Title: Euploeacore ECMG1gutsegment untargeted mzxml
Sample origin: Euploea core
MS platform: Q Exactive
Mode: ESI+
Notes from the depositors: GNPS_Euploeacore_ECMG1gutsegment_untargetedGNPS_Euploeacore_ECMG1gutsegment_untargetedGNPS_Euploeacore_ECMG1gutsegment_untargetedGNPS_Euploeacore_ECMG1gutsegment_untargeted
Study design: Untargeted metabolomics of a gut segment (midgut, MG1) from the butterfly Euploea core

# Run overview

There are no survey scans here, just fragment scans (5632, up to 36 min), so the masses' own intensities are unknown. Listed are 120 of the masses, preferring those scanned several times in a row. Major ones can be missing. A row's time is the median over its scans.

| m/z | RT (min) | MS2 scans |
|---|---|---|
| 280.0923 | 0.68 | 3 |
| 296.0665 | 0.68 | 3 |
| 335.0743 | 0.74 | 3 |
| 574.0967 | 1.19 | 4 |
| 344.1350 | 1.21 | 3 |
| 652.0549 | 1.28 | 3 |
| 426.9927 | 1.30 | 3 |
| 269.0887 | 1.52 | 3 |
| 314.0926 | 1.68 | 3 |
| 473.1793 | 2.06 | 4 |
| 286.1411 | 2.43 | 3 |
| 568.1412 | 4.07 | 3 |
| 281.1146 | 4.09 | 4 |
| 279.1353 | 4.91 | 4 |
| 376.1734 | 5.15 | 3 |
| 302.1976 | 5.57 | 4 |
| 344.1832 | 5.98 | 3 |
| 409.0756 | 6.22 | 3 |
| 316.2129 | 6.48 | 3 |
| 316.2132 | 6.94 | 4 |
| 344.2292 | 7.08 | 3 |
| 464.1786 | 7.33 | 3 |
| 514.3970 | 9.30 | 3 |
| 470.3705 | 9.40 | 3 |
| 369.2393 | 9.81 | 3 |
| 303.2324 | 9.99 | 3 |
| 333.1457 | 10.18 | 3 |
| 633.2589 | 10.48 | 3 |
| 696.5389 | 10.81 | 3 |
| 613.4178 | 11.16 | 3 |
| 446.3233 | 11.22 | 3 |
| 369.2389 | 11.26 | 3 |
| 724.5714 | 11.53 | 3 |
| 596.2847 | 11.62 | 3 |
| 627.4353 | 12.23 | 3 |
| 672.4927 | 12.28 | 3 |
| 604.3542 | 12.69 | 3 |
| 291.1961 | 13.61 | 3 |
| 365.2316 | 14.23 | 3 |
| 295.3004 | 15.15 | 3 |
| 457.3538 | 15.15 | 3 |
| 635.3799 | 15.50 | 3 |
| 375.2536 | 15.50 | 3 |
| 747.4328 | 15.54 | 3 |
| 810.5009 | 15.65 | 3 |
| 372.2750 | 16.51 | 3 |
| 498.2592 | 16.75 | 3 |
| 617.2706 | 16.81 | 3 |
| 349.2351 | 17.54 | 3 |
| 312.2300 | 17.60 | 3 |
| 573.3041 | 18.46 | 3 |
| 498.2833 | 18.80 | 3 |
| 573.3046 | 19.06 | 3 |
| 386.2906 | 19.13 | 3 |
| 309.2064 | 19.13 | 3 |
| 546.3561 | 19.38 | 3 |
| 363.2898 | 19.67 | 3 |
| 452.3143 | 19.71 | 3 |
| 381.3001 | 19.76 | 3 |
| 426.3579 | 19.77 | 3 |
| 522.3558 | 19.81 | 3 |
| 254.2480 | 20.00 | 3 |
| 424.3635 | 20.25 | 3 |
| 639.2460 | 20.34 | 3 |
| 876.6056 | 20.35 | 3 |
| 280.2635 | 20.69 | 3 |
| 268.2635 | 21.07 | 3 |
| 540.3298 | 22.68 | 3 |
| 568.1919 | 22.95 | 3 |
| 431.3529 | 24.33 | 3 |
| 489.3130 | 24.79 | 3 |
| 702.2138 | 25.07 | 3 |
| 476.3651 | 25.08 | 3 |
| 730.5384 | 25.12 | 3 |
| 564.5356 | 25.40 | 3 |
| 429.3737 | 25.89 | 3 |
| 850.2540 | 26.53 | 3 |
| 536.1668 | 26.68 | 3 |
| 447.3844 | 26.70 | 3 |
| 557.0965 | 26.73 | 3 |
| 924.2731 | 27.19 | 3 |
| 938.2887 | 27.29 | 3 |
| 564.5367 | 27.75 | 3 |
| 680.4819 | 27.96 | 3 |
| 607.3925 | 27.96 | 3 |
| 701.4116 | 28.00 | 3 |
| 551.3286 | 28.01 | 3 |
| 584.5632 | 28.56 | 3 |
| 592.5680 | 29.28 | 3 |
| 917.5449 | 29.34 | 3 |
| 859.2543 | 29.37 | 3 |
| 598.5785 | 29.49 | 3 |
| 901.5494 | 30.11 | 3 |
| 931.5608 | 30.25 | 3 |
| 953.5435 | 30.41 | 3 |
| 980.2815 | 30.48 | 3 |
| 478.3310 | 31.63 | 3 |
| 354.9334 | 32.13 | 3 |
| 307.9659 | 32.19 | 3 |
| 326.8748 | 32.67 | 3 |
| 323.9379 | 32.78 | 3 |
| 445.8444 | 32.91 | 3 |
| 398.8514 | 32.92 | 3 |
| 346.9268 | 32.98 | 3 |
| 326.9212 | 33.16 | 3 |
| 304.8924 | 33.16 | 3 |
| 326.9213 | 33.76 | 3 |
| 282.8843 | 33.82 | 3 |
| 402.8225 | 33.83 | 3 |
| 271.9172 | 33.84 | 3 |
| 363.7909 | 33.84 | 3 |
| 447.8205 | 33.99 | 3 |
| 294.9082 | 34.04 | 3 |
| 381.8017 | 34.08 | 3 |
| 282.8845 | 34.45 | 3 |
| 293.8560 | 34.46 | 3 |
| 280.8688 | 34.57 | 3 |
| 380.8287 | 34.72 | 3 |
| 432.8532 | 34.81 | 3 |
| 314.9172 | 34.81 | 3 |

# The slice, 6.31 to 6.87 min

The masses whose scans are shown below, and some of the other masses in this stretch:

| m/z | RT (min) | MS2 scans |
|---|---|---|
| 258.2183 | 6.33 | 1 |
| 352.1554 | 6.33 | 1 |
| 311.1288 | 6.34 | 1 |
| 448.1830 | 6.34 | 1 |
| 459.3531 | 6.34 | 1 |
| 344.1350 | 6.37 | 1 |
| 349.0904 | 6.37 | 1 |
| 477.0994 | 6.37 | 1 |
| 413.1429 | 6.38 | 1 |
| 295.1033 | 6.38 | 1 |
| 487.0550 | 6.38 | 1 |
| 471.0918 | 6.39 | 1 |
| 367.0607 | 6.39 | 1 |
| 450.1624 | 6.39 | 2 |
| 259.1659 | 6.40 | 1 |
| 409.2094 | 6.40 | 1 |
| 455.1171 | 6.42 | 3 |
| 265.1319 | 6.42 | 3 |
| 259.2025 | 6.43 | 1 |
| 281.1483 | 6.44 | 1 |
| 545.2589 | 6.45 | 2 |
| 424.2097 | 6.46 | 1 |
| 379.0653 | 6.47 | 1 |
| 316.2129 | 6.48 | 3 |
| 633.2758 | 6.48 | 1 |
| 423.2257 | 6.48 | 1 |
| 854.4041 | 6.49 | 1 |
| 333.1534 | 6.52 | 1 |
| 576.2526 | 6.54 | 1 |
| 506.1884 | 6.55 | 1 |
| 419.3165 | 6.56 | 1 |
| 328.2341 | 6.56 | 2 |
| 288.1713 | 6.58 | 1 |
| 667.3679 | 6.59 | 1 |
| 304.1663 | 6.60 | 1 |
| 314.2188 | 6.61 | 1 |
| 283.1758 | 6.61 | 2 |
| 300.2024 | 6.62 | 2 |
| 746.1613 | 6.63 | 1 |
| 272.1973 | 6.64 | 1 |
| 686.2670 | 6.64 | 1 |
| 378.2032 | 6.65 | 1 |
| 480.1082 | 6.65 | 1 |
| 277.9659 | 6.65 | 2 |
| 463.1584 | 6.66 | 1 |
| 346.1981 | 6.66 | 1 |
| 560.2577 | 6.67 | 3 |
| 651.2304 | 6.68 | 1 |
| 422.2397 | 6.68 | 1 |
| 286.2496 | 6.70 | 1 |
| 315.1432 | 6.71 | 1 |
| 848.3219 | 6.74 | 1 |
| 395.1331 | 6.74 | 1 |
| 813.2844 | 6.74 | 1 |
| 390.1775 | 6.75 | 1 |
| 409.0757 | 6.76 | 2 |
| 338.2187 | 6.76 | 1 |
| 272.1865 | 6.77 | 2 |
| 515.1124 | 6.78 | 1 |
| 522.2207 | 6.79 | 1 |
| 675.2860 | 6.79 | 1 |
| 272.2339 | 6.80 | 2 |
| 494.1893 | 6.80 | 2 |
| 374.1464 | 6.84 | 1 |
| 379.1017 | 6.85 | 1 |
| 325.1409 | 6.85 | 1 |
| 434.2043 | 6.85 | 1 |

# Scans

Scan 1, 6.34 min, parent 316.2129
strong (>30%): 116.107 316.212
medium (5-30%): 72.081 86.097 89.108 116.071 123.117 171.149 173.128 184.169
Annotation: C16H30NO5+; most likely C16H29NO5 as [M+H]+. No structure assigned. A better scan would help confirm this.

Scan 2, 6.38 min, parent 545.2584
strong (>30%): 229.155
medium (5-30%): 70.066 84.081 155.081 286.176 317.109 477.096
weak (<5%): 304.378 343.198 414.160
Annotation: By mass alone: 84.081 C5H10N+, 70.066 C4H8N+.

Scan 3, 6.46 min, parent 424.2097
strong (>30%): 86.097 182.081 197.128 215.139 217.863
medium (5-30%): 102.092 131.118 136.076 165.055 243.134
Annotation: [M+H]+ of C20H29N3O7; a weak lead is Glu-Leu-Tyr, CC(C)CC(NC(=O)C(N)CCC(=O)O)C(=O)NC(Cc1ccc(O)cc1)C(=O)O or something close to it. Likely class: Polypeptides.
Possible structures for C20H29N3O7 [M+H]+ (probability): Glu-Leu-Tyr, CC(C)CC(NC(=O)C(N)CCC(=O)O)C(=O)NC(Cc1ccc(O)cc1)C(=O)O: 7%; Glu-Ile-Tyr, CCC(C)C(NC(=O)C(N)CCC(=O)O)C(=O)NC(Cc1ccc(O)cc1)C(=O)O: 5%; not listed: 88%

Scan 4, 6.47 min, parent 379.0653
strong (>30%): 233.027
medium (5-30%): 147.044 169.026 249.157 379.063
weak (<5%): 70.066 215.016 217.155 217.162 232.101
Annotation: [M+Na]+ of C15H16O10; best candidate, uncertain: Coumaroyl + C6H9O8, O=C(C=Cc1ccc(O)cc1)OC(C(=O)O)C(O)C(O)C(O)C(=O)O.
Possible structures for C15H16O10 [M+Na]+ (probability): Coumaroyl + C6H9O8, O=C(C=Cc1ccc(O)cc1)OC(C(=O)O)C(O)C(O)C(O)C(=O)O: 64%; not listed: 36%

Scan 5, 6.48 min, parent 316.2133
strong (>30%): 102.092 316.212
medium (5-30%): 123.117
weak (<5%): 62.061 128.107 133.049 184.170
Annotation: C16H30NO5+; most likely C16H29NO5 as [M+H]+. No structure assigned. Likely class: Fatty Acyls.
Possible structures for C16H29NO5 [M+H]+ (probability): COC(=O)CCC(=O)OCCN1C(C)(C)CC(O)CC1(C)C: 11%; CC1(C)CC(OC(=O)CCCC(=O)O)CC(C)(C)N1CCO (in silico): 3%; COC(=O)CCC(=O)OC1CC(C)(C)N(CCO)C(C)(C)C1 (in silico): 3%; not listed: 83%

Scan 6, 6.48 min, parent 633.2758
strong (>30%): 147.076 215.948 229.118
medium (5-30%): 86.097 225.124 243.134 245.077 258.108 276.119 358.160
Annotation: By mass alone: 147.076 C5H11N2O3+, 86.097 C5H12N+.

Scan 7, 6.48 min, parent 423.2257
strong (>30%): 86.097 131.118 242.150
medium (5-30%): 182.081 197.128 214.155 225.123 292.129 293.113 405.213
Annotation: C20H31N4O6+; most likely C20H30N4O6 as [M+H]+. No structure assigned.
Possible structures for C20H30N4O6 [M+H]+ (probability): Ile-Gln-Tyr, CCC(C)C(N)C(=O)NC(CCC(N)=O)C(=O)NC(Cc1ccc(O)cc1)C(=O)O: 44%; Leu-Gln-Tyr, CC(C)CC(N)C(=O)NC(CCC(N)=O)C(=O)NC(Cc1ccc(O)cc1)C(=O)O: 8%; not listed: 48%

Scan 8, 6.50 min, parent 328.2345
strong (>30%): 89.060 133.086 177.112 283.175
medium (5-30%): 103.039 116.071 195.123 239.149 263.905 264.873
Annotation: [M+NH4]+ of C14H30O7; best candidate, uncertain: CCOCCOCCOCCOCCOCCOCCO. Likely class: Organooxygen compounds.
Possible structures for C14H30O7 [M+NH4]+ (probability): CCOCCOCCOCCOCCOCCOCCO: 60%; not listed: 40%

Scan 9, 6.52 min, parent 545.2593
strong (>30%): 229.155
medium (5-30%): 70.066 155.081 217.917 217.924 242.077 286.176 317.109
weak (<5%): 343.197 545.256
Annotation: By mass alone: 70.066 C4H8N+. Candidate ion formulas, none certain: C28H35F2N4O5+ 0.14.

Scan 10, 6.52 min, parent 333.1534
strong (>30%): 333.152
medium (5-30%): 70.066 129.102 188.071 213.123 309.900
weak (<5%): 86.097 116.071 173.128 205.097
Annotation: By mass alone: 129.102 C6H13N2O+, 116.071 C5H10NO2+, 86.097 C5H12N+, 70.066 C4H8N+.

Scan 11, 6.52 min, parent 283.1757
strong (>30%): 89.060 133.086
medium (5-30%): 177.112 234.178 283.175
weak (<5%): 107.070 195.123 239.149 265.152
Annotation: [M+H]+ of Hexaethylene glycol (C12H26O7); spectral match. OCCOCCOCCOCCOCCOCCO. Compound class: Organic oxygen compounds / Organooxygen compounds.

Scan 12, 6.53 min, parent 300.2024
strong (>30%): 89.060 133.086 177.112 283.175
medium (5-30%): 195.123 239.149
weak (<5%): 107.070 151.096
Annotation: Appears at about the same time as scan 11, and the two masses fit one molecule, C12H26O7, as [M+H]+ there and [M+NH4]+ here. C12H26O7, seen as [M+NH4]+; assigned to Hexaethylene glycol, OCCOCCOCCOCCOCCOCCO. Likely class: Organooxygen compounds.
Possible structures for C12H26O7 [M+NH4]+ (probability): Hexaethylene glycol, OCCOCCOCCOCCOCCOCCO: 95%; not listed: 5%

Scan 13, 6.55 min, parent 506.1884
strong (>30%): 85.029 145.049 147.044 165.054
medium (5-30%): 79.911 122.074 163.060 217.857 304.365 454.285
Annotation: C21H32NO13+; most likely C21H28O13 as [M+NH4]+. No structure assigned.

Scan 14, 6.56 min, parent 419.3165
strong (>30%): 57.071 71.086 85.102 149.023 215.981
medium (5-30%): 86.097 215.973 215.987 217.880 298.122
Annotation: By mass alone: 86.097 C5H12N+, 85.102 C6H13+, 71.086 C5H11+, 57.071 C4H9+.

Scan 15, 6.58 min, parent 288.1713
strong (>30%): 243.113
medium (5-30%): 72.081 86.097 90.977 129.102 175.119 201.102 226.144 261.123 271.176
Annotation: Losses from the precursor: C2H7N to 243.113. C16H22N3O2+; most likely C16H21N3O2 as [M+H]+. No structure assigned.
Possible structures for C16H21N3O2 [M+H]+ (probability): Zolmitriptan, CN(C)CCc1c[nH]c2ccc(CC3COC(=O)N3)cc12: 26%; not listed: 74%

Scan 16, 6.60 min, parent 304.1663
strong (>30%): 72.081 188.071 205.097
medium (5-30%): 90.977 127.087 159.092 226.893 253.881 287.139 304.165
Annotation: Level 3: C16H21N3O3 | [M+H]+ | Val-trp or isomer | CC(C)C(N)C(=O)NC(Cc1c[nH]c2ccccc12)C(=O)O. Class: Carboxylic acids and derivatives.

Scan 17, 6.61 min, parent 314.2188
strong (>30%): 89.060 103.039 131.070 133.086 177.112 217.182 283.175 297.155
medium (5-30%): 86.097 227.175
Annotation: By mass alone: 103.039 C4H7O3+, 89.060 C4H9O2+, 86.097 C5H12N+.

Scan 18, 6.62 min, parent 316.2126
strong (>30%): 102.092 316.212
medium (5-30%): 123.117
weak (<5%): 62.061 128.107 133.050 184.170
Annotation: C16H30NO5+; most likely C16H29NO5 as [M+H]+. No structure assigned. Likely class: Fatty Acyls.
Possible structures for C16H29NO5 [M+H]+ (probability): COC(=O)CCC(=O)OCCN1C(C)(C)CC(O)CC1(C)C: 11%; CC1(C)CC(OC(=O)CCCC(=O)O)CC(C)(C)N1CCO (in silico): 3%; COC(=O)CCC(=O)OC1CC(C)(C)N(CCO)C(C)(C)C1 (in silico): 3%; not listed: 83%

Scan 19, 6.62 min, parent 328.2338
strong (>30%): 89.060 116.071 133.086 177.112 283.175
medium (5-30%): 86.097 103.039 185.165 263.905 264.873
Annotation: Losses from the precursor: C2H7N to 283.175. Best ion formula, uncertain: C14H34NO7+.

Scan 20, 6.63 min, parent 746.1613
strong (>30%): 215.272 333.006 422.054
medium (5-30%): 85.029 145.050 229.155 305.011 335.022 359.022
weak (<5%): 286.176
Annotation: Losses from the precursor: C12H20O10 to 422.054. By mass alone: 85.029 C4H5O2+.

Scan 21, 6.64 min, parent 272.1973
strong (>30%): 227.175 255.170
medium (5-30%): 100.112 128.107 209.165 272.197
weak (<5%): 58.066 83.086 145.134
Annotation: The ion is C13H26N3O3+. Likely class: Carboxylic acids and derivatives.

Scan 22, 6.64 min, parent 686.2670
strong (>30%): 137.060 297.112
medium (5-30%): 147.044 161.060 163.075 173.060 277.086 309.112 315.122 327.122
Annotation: C31H44NO16+; most likely C31H40O16 as [M+NH4]+. No structure assigned.

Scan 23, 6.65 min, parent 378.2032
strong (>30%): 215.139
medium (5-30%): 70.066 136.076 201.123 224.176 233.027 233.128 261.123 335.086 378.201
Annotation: Likely Tyr-Pro-Val, CC(C)C(NC(=O)C1CCCN1C(=O)C(N)Cc1ccc(O)cc1)C(=O)O or a close isomer (C19H27N3O5, [M+H]+).

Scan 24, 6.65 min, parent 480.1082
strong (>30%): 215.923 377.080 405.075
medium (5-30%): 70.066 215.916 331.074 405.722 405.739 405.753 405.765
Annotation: Losses from the precursor: C2H5NO2 to 405.075. By mass alone: 70.066 C4H8N+.

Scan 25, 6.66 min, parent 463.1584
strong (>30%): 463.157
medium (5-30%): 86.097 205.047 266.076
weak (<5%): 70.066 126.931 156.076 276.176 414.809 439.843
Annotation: By mass alone: 156.076 C6H10N3O2+, 86.097 C5H12N+, 70.066 C4H8N+.

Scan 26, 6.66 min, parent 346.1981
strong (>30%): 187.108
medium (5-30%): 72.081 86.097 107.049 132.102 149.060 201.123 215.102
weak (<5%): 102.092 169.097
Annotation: [M+H]+ of C15H27N3O6; a weak lead is Asp-Val-Leu, CC(C)CC(NC(=O)C(NC(=O)C(N)CC(=O)O)C(C)C)C(=O)O or something close to it. Likely class: Polypeptides.
Possible structures for C15H27N3O6 [M+H]+ (probability): Asp-Val-Leu, CC(C)CC(NC(=O)C(NC(=O)C(N)CC(=O)O)C(C)C)C(=O)O: 29%; Asp-Val-Ile, CCC(C)C(NC(=O)C(NC(=O)C(N)CC(=O)O)C(C)C)C(=O)O: 12%; not listed: 59%

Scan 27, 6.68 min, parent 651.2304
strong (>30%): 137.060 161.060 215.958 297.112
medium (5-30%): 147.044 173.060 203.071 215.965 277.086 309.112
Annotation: The ion is C31H39O15+.

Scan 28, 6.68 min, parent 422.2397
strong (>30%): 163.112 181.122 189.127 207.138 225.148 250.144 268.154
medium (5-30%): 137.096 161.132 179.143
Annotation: C19H36NO9+; most likely C19H32O9 as [M+NH4]+. No structure assigned.

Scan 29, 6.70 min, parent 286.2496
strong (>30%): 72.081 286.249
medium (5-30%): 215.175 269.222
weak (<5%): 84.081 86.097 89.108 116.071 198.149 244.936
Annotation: C15H32N3O2+; most likely C15H31N3O2 as [M+H]+. No structure assigned.

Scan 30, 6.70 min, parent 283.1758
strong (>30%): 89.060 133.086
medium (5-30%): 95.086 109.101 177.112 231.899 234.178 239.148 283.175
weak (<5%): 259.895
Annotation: [M+H]+ of C12H26O7, probably Hexaethylene glycol, OCCOCCOCCOCCOCCOCCO. Likely class: Organooxygen compounds.
Possible structures for C12H26O7 [M+H]+ (probability): Hexaethylene glycol, OCCOCCOCCOCCOCCOCCO: 84%; not listed: 16%

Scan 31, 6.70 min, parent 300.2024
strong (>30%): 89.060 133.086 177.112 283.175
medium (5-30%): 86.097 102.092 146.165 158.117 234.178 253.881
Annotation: Elutes with scan 11, and the two masses fit one molecule, C12H26O7, as [M+H]+ there and [M+NH4]+ here. That would make the ion C12H30NO7+.

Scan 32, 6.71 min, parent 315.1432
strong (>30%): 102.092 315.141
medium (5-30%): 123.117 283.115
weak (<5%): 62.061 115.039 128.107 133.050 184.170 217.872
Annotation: By mass alone: 123.117 C9H15+, 102.092 C5H12NO+, 62.061 C2H8NO+.

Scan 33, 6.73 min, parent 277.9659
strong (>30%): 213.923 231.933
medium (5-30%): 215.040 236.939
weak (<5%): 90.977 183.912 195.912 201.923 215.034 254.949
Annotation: Likely inorganic or metal-containing ion.

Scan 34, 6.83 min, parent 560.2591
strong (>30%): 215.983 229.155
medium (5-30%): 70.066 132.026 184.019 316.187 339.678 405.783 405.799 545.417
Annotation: By mass alone: 70.066 C4H8N+.

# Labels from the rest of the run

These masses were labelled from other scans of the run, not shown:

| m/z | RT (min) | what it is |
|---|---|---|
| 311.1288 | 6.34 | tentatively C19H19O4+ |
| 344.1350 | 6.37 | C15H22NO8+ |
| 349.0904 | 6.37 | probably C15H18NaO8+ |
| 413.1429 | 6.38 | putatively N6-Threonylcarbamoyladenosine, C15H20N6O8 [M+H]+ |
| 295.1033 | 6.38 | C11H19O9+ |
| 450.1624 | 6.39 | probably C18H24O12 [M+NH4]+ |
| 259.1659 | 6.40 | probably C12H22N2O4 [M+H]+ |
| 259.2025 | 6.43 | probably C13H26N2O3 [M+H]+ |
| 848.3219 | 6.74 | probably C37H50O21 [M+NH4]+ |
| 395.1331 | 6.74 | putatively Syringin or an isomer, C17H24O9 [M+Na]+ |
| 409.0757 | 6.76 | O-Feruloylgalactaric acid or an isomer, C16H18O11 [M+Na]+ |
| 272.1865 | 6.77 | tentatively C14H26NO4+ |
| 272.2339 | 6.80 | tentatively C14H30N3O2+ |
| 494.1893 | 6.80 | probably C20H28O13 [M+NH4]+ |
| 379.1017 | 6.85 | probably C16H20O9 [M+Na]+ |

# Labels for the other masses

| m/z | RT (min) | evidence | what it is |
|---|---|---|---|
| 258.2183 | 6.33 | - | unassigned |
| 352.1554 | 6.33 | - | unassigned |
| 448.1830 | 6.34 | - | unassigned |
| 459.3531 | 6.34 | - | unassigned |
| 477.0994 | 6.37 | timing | probably [M+2Na-H]+ of the molecule that gives 450.1624 (C18H24O12) |
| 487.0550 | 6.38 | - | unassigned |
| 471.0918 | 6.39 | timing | probably [M+K]+ of the molecule that gives 450.1624 (C18H24O12) |
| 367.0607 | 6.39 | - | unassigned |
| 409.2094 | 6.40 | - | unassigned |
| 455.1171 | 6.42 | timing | probably [M+Na]+ of the molecule that gives 450.1624 (C18H24O12) |
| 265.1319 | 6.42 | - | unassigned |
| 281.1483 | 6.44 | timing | probably [M+Na]+ of the molecule that gives 259.1659 (C12H22N2O4) |
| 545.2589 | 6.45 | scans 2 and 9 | unassigned |
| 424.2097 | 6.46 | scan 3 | tentatively Glu-Leu-Tyr or an isomer, C20H29N3O7 [M+H]+ |
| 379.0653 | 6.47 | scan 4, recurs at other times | tentatively Coumaroyl + C6H9O8, C15H16O10 [M+Na]+ (perhaps background, or a peak's tail) |
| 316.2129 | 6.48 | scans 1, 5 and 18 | probably C16H29NO5 [M+H]+ |
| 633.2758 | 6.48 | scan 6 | unassigned |
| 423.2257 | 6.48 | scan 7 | probably C20H30N4O6 [M+H]+ |
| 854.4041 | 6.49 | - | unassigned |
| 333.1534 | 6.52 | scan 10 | unassigned |
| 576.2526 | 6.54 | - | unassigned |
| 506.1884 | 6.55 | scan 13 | probably C21H28O13 [M+NH4]+ |
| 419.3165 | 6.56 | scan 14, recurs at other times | unassigned (perhaps background, or a peak's tail) |
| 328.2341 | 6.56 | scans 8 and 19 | tentatively CCOCCOCCOCCOCCOCCOCCO, C14H30O7 [M+NH4]+, usually a lab contaminant |
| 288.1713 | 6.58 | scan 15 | probably C16H21N3O2 [M+H]+ |
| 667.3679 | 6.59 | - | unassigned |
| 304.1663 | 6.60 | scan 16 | tentatively Val-trp or an isomer, C16H21N3O3 [M+H]+ |
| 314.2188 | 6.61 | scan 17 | unassigned |
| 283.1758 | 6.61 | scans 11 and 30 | putatively Hexaethylene glycol, C12H26O7 [M+H]+, usually a lab contaminant |
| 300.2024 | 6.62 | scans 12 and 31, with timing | probably [M+NH4]+ of the molecule that gives 283.1758 (putatively Hexaethylene glycol), usually a lab contaminant |
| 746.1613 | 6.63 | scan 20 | unassigned |
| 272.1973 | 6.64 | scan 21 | C13H26N3O3+ |
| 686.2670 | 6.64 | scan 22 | probably C31H40O16 [M+NH4]+ |
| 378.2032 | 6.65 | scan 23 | likely Tyr-Pro-Val or an isomer, C19H27N3O5 [M+H]+ |
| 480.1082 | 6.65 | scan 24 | unassigned |
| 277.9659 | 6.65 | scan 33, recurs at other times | probably an inorganic or metal-containing ion (perhaps background, or a peak's tail) |
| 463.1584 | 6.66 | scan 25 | unassigned |
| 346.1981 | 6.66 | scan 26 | tentatively Asp-Val-Leu or an isomer, C15H27N3O6 [M+H]+ |
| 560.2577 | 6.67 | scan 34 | unassigned |
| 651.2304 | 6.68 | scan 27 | C31H39O15+ |
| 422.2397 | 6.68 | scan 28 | probably C19H32O9 [M+NH4]+ |
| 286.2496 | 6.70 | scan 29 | probably C15H31N3O2 [M+H]+ |
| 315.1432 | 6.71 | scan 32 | unassigned |
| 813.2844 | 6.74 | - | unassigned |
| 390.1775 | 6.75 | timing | probably [M+NH4]+ of the molecule that gives 395.1331 (putatively Syringin or an isomer) |
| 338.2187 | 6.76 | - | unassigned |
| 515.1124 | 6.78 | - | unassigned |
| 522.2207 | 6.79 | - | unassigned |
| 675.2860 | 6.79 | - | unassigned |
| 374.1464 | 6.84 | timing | probably [M+NH4]+ of the molecule that gives 379.1017 (C16H20O9) |
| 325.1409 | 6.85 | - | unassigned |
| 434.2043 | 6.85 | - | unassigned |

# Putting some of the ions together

- At 6.39 min, 4 masses probably come from one molecule, C18H24O12: 450.1624 [M+NH4]+, 455.1171 [M+Na]+, 471.0918 [M+K]+ and 477.0994 [M+2Na-H]+.
- At 6.40 min, 2 masses probably come from one molecule, C12H22N2O4: 259.1659 [M+H]+ and 281.1483 [M+Na]+.
- At 6.61 min, 2 masses probably come from one molecule, putatively Hexaethylene glycol (C12H26O7), usually a lab contaminant: 283.1758 [M+H]+ and 300.2024 [M+NH4]+.
- At 6.74 min, 2 masses probably come from one molecule, putatively Syringin or an isomer (C17H24O9): 395.1331 [M+Na]+ and 390.1775 [M+NH4]+.
- At 6.85 min, 2 masses probably come from one molecule, C16H20O9: 379.1017 [M+Na]+ and 374.1464 [M+NH4]+.